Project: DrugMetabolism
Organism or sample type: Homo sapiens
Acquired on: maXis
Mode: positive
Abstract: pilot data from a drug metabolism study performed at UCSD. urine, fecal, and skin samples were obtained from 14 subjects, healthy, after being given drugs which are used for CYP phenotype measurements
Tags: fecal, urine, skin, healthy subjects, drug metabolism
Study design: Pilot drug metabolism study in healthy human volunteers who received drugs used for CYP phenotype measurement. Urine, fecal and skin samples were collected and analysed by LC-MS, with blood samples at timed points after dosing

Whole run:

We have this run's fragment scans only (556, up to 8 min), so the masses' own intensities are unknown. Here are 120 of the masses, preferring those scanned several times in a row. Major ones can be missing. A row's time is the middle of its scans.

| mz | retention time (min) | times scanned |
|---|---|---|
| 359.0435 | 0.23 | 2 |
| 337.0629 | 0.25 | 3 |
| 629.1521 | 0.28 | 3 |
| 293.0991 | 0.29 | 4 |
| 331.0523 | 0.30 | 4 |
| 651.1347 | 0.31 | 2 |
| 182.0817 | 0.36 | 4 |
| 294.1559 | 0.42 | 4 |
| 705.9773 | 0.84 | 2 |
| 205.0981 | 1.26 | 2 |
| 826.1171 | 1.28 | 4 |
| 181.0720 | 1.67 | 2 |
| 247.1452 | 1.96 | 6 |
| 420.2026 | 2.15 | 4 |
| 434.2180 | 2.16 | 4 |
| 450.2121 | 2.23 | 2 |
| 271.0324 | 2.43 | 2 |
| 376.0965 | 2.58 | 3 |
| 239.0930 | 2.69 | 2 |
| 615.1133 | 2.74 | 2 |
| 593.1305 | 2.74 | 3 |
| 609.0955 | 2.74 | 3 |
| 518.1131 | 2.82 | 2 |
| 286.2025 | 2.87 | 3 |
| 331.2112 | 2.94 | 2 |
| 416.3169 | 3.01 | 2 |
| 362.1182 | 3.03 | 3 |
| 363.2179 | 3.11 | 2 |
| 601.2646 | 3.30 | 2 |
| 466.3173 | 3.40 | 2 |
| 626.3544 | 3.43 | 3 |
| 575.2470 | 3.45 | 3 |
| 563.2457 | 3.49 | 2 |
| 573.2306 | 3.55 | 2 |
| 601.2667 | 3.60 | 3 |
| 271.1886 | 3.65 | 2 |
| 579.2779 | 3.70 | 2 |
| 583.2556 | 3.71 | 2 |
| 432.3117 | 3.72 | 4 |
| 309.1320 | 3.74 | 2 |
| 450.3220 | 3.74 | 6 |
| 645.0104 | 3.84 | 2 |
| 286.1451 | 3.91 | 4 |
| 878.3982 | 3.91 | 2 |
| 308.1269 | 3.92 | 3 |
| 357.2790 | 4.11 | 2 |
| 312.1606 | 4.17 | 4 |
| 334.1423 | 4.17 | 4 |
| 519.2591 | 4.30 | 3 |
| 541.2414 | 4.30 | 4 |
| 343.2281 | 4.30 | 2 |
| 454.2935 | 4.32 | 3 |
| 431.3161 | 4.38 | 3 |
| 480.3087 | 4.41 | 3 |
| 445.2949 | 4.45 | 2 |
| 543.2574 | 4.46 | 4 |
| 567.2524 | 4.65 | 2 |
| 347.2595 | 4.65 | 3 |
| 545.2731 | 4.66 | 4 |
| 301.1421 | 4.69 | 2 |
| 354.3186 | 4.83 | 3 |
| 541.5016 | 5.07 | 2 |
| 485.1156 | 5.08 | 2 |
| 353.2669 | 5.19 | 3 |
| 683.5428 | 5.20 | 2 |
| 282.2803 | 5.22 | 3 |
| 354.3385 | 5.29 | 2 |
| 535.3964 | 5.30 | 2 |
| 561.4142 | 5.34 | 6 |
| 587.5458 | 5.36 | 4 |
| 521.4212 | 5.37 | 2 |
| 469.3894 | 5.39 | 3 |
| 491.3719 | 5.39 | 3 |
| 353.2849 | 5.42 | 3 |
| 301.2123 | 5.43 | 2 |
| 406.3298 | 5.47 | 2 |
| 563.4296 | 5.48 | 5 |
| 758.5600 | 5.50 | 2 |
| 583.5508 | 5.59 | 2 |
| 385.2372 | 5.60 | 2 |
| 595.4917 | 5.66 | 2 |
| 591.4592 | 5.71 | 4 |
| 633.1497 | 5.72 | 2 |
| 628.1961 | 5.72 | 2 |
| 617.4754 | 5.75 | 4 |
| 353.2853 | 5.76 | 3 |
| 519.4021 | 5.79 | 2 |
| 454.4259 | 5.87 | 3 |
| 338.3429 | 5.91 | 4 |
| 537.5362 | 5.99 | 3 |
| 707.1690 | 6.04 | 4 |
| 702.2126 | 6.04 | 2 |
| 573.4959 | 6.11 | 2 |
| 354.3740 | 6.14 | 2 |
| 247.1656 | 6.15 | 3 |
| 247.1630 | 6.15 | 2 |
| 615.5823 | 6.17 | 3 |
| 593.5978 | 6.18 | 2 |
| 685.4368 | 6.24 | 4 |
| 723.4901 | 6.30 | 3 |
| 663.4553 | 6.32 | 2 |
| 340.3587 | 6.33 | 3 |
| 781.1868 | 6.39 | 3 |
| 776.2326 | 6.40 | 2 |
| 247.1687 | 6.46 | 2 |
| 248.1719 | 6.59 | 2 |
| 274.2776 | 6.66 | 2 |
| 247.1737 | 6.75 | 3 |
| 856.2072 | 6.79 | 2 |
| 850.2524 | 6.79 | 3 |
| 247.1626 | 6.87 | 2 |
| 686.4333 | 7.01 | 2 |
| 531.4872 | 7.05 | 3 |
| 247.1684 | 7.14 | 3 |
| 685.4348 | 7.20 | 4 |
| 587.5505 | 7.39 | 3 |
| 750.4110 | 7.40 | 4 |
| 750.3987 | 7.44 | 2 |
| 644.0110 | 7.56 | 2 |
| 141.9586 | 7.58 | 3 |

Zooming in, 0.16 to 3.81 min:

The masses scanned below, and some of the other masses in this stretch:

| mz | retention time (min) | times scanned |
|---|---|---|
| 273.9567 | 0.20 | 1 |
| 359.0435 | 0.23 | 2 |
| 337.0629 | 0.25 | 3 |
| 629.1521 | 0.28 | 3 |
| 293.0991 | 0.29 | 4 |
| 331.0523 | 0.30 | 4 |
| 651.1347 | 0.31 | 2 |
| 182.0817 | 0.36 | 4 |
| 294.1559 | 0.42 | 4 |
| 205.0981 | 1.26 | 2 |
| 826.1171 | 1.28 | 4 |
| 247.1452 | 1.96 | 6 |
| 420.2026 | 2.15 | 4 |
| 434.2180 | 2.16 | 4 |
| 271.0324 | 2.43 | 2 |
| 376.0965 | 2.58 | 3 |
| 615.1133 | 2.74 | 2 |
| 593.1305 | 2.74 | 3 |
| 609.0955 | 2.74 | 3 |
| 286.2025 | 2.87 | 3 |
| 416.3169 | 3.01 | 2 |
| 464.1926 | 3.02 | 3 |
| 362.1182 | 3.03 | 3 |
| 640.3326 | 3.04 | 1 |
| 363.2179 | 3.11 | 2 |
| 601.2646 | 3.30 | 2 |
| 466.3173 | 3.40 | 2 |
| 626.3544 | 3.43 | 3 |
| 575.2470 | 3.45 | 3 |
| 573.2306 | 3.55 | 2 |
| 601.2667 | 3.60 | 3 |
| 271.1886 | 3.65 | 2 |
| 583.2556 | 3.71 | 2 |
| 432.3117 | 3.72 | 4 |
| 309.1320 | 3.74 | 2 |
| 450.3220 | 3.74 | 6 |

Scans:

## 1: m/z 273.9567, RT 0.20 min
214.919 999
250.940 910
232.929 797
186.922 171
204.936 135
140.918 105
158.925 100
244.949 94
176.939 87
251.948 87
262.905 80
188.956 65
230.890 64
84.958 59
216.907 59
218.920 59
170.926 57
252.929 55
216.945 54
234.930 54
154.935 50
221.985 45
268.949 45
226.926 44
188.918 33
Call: Likely inorganic or metal-containing ion.

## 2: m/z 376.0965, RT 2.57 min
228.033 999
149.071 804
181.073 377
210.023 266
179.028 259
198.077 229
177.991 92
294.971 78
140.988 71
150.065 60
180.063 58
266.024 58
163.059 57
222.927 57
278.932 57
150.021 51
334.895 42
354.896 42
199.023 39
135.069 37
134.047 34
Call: [M+H]+ of C17H17N3O5S; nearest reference COc1ccc2[nH]c(S(=O)Cc3ncc(C(=O)O)c(OC)c3C)nc2c1, or a close isomer.
Annotated peaks: 149.071 = C8H9N2O+; 177.991 = C3H4N3O4S+; 179.028 = C8H7N2OS+; 180.063 = C9H10NO3+; 228.033 = C9H10NO4S+

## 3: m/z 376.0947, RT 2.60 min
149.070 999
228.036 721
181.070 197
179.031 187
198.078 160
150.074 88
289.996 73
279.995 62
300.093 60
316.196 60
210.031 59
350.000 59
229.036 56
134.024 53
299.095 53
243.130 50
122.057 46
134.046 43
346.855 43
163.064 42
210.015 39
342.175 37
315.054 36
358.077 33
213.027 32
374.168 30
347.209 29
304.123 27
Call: Level 3: C17H17N3O5S | [M+H]+ | COc1ccc2[nH]c(S(=O)Cc3ncc(C(=O)O)c(OC)c3C)nc2c1 or isomer.
Annotated peaks: 149.070 = C8H9N2O+

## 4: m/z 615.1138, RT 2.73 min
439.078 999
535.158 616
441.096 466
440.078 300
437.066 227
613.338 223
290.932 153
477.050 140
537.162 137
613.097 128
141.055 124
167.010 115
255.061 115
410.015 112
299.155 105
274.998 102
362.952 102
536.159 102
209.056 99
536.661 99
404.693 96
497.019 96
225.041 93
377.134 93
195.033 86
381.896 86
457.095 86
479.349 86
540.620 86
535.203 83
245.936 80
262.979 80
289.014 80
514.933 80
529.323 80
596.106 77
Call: Precursor loses SO3 to 535.158, C6H8O6 to 439.078.

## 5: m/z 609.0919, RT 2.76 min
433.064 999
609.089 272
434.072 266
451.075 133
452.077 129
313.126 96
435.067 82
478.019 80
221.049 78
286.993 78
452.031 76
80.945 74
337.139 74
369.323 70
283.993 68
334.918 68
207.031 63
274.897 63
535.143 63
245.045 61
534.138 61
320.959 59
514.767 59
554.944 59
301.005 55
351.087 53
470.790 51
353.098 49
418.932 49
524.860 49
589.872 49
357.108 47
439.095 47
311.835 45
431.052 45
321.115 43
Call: Tentative formulas, best first: C26H27O13P2+, score 0.09.

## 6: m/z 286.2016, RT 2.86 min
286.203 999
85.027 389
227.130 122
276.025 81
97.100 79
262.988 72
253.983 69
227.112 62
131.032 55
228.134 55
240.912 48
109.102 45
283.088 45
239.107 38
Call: Composition C15H28NO4+; not identified further.
Annotated peaks: 85.027 = C4H5O2+; 97.100 = C7H13+; 109.102 = C8H13+; 131.032 = C5H7O4+; 286.203 = precursor

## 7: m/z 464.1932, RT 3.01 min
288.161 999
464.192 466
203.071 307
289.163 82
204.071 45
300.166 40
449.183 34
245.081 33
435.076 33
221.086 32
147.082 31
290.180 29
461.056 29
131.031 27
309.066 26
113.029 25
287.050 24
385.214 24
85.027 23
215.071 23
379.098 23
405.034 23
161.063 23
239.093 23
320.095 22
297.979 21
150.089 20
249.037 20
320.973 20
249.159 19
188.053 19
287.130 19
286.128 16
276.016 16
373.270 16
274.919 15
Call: C23H30NO9+; most likely C23H29NO9 as [M+H]+. No structure assigned.
Possible structures for C23H29NO9 [M+H]+ (probability): COc1cc(C=CC=CC(=O)N2CCCCC2)ccc1OC1OC(C(=O)O)C(O)C(O)C1O (in silico) 20%; other 80%
Annotated peaks: 288.161 = C17H22NO3+; 464.192 = precursor

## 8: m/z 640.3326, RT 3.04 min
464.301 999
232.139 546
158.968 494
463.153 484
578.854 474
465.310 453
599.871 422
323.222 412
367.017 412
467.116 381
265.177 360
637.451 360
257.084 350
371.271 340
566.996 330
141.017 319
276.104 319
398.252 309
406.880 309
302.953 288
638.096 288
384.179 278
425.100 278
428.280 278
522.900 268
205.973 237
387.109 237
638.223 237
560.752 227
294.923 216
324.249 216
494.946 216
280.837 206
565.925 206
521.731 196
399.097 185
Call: Ion formula probably C32H50NO12+. Much of the strong signal is not assigned to this ion.

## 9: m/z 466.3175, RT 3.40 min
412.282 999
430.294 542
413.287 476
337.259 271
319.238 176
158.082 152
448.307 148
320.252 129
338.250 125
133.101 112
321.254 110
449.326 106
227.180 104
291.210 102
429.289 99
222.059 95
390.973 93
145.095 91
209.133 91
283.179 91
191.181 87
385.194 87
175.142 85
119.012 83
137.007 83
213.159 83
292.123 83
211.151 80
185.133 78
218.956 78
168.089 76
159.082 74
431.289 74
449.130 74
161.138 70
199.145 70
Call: glycocholic acid, CC(CCC(=O)NCC(=O)O)C1CCC2C3C(O)CC4CC(O)CCC4(C)C3CC(O)C12C or a close isomer (C26H43NO6, [M+H]+). Class: Steroids and steroid derivatives.
Possible structures for C26H43NO6 [M+H]+ (probability): glycocholic acid, CC(CCC(=O)NCC(=O)O)C1CCC2C3C(O)CC4CC(O)CCC4(C)C3CC(O)C12C 48%; CC(CCC(=O)NCC(=O)O)C1CCC2C3(O)CCC4CC(O)CCC4(C)C3CC(O)C12C 5%; glycohyocholic acid, CC(CCC(=O)NCC(=O)O)C1CCC2C3C(O)C(O)C4CC(O)CCC4(C)C3CCC12C 5%; other 42%
Annotated peaks: 133.101 = C10H13+; 137.007 = C3H5O6+; 158.082 = C7H12NO3+; 185.133 = C14H17+; 199.145 = C15H19+; 209.133 = C16H17+; 227.180 = C17H23+; 319.238 = C24H31+; 321.254 = C24H33+; 337.259 = C17H37O6+; 338.250 = C16H36NO6+; 412.282 = C26H38NO3+ (3 H2O lost); 430.294 = C26H40NO4+ (2 H2O lost); 448.307 = C26H42NO5+ (H2O lost)

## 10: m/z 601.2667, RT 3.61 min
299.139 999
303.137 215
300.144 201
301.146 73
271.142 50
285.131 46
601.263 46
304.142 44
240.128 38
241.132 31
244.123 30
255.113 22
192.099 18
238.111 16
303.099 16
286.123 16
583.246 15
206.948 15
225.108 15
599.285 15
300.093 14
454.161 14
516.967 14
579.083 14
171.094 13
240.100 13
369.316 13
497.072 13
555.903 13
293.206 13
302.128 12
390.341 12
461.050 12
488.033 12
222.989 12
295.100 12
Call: Composition C33H37N4O7+; not identified further.
Annotated peaks: 303.137 = C21H19O2+; 601.263 = precursor

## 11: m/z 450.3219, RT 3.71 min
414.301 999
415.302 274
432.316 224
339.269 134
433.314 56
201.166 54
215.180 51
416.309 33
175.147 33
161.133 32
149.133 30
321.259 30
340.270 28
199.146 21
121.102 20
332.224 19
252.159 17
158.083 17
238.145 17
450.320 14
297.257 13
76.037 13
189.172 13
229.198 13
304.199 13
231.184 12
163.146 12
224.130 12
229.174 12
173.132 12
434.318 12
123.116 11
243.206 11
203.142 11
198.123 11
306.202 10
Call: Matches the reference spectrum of Glycoursodeoxycholic acid. Formula C26H43NO5, ion [M+H]+, structure CC(CCC(=O)NCC(=O)O)C1CCC2C3C(O)CC4CC(O)CCC4(C)C3CCC12C. Could also be Glycohyodeoxycholic acid (CC(CCC(=O)NCC(=O)O)C1CCC2C3CC(O)C4CC(O)CCC4(C)C3CCC12C).
Annotated peaks: 76.037 = C2H6NO2+; 215.180 = C16H23+; 238.145 = C13H20NO3+; 339.269 = C24H35O+; 414.301 = C26H40NO3+ (2 H2O lost); 450.320 = precursor

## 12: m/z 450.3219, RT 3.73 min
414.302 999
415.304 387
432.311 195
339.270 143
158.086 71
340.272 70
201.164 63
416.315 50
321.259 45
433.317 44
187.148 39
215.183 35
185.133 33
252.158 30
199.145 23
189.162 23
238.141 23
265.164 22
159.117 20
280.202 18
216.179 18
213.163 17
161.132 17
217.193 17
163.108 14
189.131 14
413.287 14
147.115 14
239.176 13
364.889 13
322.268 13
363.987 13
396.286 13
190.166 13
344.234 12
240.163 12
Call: Level 2: Glycoursodeoxycholic acid | C26H43NO5 | [M+H]+ | CC(CCC(=O)NCC(=O)O)C1CCC2C3C(O)CC4CC(O)CCC4(C)C3CCC12C Alternative with the same formula: glycodeoxycholic acid (CC(CCC(=O)NCC(=O)O)C1CCC2C3CCC4CC(O)CCC4(C)C3CC(O)C12C).
Annotated peaks: 147.115 = C11H15+; 161.132 = C12H17+; 185.133 = C14H17+; 187.148 = C14H19+; 189.162 = C14H21+; 199.145 = C15H19+; 201.164 = C15H21+; 213.163 = C16H21+; 217.193 = C16H25+; 238.141 = C13H20NO3+; 239.176 = C18H23+; 252.158 = C14H22NO3+; 339.270 = C24H35O+; 414.302 = C26H40NO3+ (2 H2O lost); 432.311 = C26H42NO4+ (H2O lost)

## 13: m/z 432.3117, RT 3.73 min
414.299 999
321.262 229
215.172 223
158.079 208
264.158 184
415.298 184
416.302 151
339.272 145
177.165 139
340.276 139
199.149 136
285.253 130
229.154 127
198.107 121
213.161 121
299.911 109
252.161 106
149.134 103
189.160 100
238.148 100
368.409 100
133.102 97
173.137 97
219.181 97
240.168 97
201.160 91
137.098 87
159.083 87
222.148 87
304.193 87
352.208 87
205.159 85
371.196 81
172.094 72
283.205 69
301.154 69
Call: Elutes with scan 11, and together they fit one molecule, C26H43NO5, as [M+H]+ there and [M+H-H2O]+ here. So this ion is probably C26H42NO4+.
Annotated peaks: 133.102 = C10H13+; 158.079 = C7H12NO3+; 177.165 = C13H21+; 199.149 = C15H19+; 205.159 = C14H21O+; 213.161 = C16H21+; 222.148 = C13H20NO2+; 252.161 = C14H22NO3+; 264.158 = C15H22NO3+; 283.205 = C20H27O+; 304.193 = C18H26NO3+; 414.299 = C26H40NO3+ (H2O lost)

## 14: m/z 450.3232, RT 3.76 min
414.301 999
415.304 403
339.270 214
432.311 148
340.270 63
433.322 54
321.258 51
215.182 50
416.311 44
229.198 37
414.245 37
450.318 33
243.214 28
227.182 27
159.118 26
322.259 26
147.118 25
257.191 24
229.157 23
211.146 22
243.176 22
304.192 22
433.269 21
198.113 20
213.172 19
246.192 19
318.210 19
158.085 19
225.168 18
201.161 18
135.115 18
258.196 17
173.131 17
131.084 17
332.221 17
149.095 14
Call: Level 3: C26H43NO5 | [M+H]+ | Glycoursodeoxycholic acid or isomer | C1C(O)CCC2(C)C1CC(O)C1C2CCC2(C)C(C(C)CCC(=O)NCC(=O)O)CCC12 Ambiguous: glycodeoxycholic acid (CC(CCC(=O)NCC(=O)O)C1CCC2C3CCC4CC(O)CCC4(C)C3CC(O)C12C) fits too.
Annotated peaks: 321.258 = C24H33+; 339.270 = C24H35O+; 414.301 = C26H40NO3+ (2 H2O lost); 432.311 = C26H42NO4+ (H2O lost); 450.318 = precursor

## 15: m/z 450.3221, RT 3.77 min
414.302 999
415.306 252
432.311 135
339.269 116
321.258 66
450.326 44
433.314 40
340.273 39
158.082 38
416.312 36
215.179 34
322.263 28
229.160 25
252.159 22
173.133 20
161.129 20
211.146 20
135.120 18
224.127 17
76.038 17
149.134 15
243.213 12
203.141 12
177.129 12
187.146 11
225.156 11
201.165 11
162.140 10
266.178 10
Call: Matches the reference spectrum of Glycoursodeoxycholic acid. Formula C26H43NO5, ion [M+H]+, structure CC(CCC(=O)NCC(=O)O)C1CCC2C3C(O)CC4CC(O)CCC4(C)C3CCC12C. The spectrum does not separate it from Glycohyodeoxycholic acid (CC(CCC(=O)NCC(=O)O)C1CCC2C3CC(O)C4CC(O)CCC4(C)C3CCC12C).
Annotated peaks: 76.038 = C2H6NO2+; 158.082 = C7H12NO3+; 215.179 = C16H23+; 321.258 = C24H33+; 339.269 = C24H35O+; 414.302 = C26H40NO3+ (2 H2O lost); 432.311 = C26H42NO4+ (H2O lost)

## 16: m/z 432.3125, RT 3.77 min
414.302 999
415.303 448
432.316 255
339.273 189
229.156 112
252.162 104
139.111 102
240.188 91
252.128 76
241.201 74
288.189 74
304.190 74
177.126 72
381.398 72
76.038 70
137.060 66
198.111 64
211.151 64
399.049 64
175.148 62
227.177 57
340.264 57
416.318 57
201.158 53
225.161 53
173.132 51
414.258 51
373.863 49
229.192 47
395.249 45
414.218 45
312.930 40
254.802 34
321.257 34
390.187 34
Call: Elutes with scan 11, and together they fit one molecule, C26H43NO5, as [M+H]+ there and [M+H-H2O]+ here. From this scan alone: glycodeoxycholic acid, CC(CCC(=O)NCC(=O)O)C1CCC2C3CCC4CC(O)CCC4(C)C3CC(O)C12C or a close isomer (C26H43NO5, [M+H-H2O]+). Class: Steroids and steroid derivatives.
Possible structures (probability): glycodeoxycholic acid, CC(CCC(=O)NCC(=O)O)C1CCC2C3CCC4CC(O)CCC4(C)C3CC(O)C12C as [M+H-H2O]+ 48%; CC(CCC(=O)NCC(=O)O)C1CCC2C3CC=C4CC(O)CCC4(C)C3CCC12C as [M+H]+ 10%; Glycohyodeoxycholic acid, CC(CCC(=O)NCC(=O)O)C1CCC2C3CC(O)C4CC(O)CCC4(C)C3CCC12C as [M+H-H2O]+ 7%; Glycoursodeoxycholic acid, CC(CCC(=O)NCC(=O)O)C1CCC2C3C(O)CC4CC(O)CCC4(C)C3CCC12C as [M+H-H2O]+ 6%; CC(CCC(=O)NCC(=O)O)C1CCC2C3C(O)CC4CCCCC4(C)C3CC(O)C12C as [M+H-H2O]+ (in silico) 5%; other 24%
Annotated peaks: 76.038 = C2H6NO2+; 137.060 = C8H9O2+; 139.111 = C9H15O+; 173.132 = C13H17+; 175.148 = C13H19+; 177.126 = C12H17O+; 198.111 = C10H16NO3+; 225.161 = C17H21+; 227.177 = C17H23+; 229.156 = C16H21O+; 229.192 = C17H25+; 304.190 = C18H26NO3+; 340.264 = C23H34NO+ (C3H8O3 lost); 414.302 = C26H40NO3+ (H2O lost)

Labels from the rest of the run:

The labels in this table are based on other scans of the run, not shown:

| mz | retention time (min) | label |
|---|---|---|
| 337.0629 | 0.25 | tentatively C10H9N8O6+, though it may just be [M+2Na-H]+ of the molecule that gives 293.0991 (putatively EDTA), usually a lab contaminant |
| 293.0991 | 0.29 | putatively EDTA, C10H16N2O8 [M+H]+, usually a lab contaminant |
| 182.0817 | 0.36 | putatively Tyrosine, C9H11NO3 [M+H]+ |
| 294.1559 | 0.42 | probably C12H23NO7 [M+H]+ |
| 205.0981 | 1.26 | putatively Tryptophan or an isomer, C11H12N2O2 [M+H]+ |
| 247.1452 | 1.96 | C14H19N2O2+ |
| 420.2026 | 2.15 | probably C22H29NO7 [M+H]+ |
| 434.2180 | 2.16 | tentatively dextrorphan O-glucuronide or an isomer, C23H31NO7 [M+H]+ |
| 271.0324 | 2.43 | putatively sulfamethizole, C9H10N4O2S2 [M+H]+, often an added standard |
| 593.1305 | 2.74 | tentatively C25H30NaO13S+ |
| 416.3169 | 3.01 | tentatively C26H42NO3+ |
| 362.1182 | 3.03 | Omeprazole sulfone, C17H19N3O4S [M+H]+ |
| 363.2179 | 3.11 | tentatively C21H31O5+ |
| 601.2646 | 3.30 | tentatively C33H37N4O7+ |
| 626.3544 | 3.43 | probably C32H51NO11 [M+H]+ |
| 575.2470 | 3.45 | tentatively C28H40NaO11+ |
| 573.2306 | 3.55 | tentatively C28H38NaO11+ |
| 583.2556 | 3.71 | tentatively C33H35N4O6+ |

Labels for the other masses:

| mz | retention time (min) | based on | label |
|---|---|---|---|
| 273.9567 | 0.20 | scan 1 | probably an inorganic or metal-containing ion |
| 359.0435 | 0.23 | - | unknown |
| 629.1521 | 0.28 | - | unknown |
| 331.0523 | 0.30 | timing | probably [M+K]+ of the molecule that gives 293.0991 (putatively EDTA), usually a lab contaminant |
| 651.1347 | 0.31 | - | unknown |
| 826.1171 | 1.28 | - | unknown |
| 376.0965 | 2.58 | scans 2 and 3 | tentatively COc1ccc2[nH]c(S(=O)Cc3ncc(C(=O)O)c(OC)c3C)nc2c1 or an isomer, C17H17N3O5S [M+H]+ |
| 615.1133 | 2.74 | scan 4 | unknown |
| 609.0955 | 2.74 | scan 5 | unknown |
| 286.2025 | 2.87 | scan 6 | C15H28NO4+ |
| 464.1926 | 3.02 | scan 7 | probably C23H29NO9 [M+H]+ |
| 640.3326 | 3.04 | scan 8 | tentatively C32H50NO12+ (the spectrum may be mixed) |
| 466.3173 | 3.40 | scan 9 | glycocholic acid or an isomer, C26H43NO6 [M+H]+ |
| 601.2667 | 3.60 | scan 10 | C33H37N4O7+ |
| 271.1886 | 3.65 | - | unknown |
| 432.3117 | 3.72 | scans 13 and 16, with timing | glycodeoxycholic acid or an isomer, C26H43NO5 [M+H-H2O]+, though it may just be [M+H-H2O]+ of the molecule that gives 450.3220 (putatively Glycoursodeoxycholic acid or an isomer) |
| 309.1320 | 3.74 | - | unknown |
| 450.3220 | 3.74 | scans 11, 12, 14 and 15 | putatively Glycoursodeoxycholic acid or an isomer, C26H43NO5 [M+H]+ |

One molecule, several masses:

- At 0.29 min, 2 masses probably come from one molecule, putatively EDTA (C10H16N2O8), usually a lab contaminant: 293.0991 [M+H]+ and 331.0523 [M+K]+.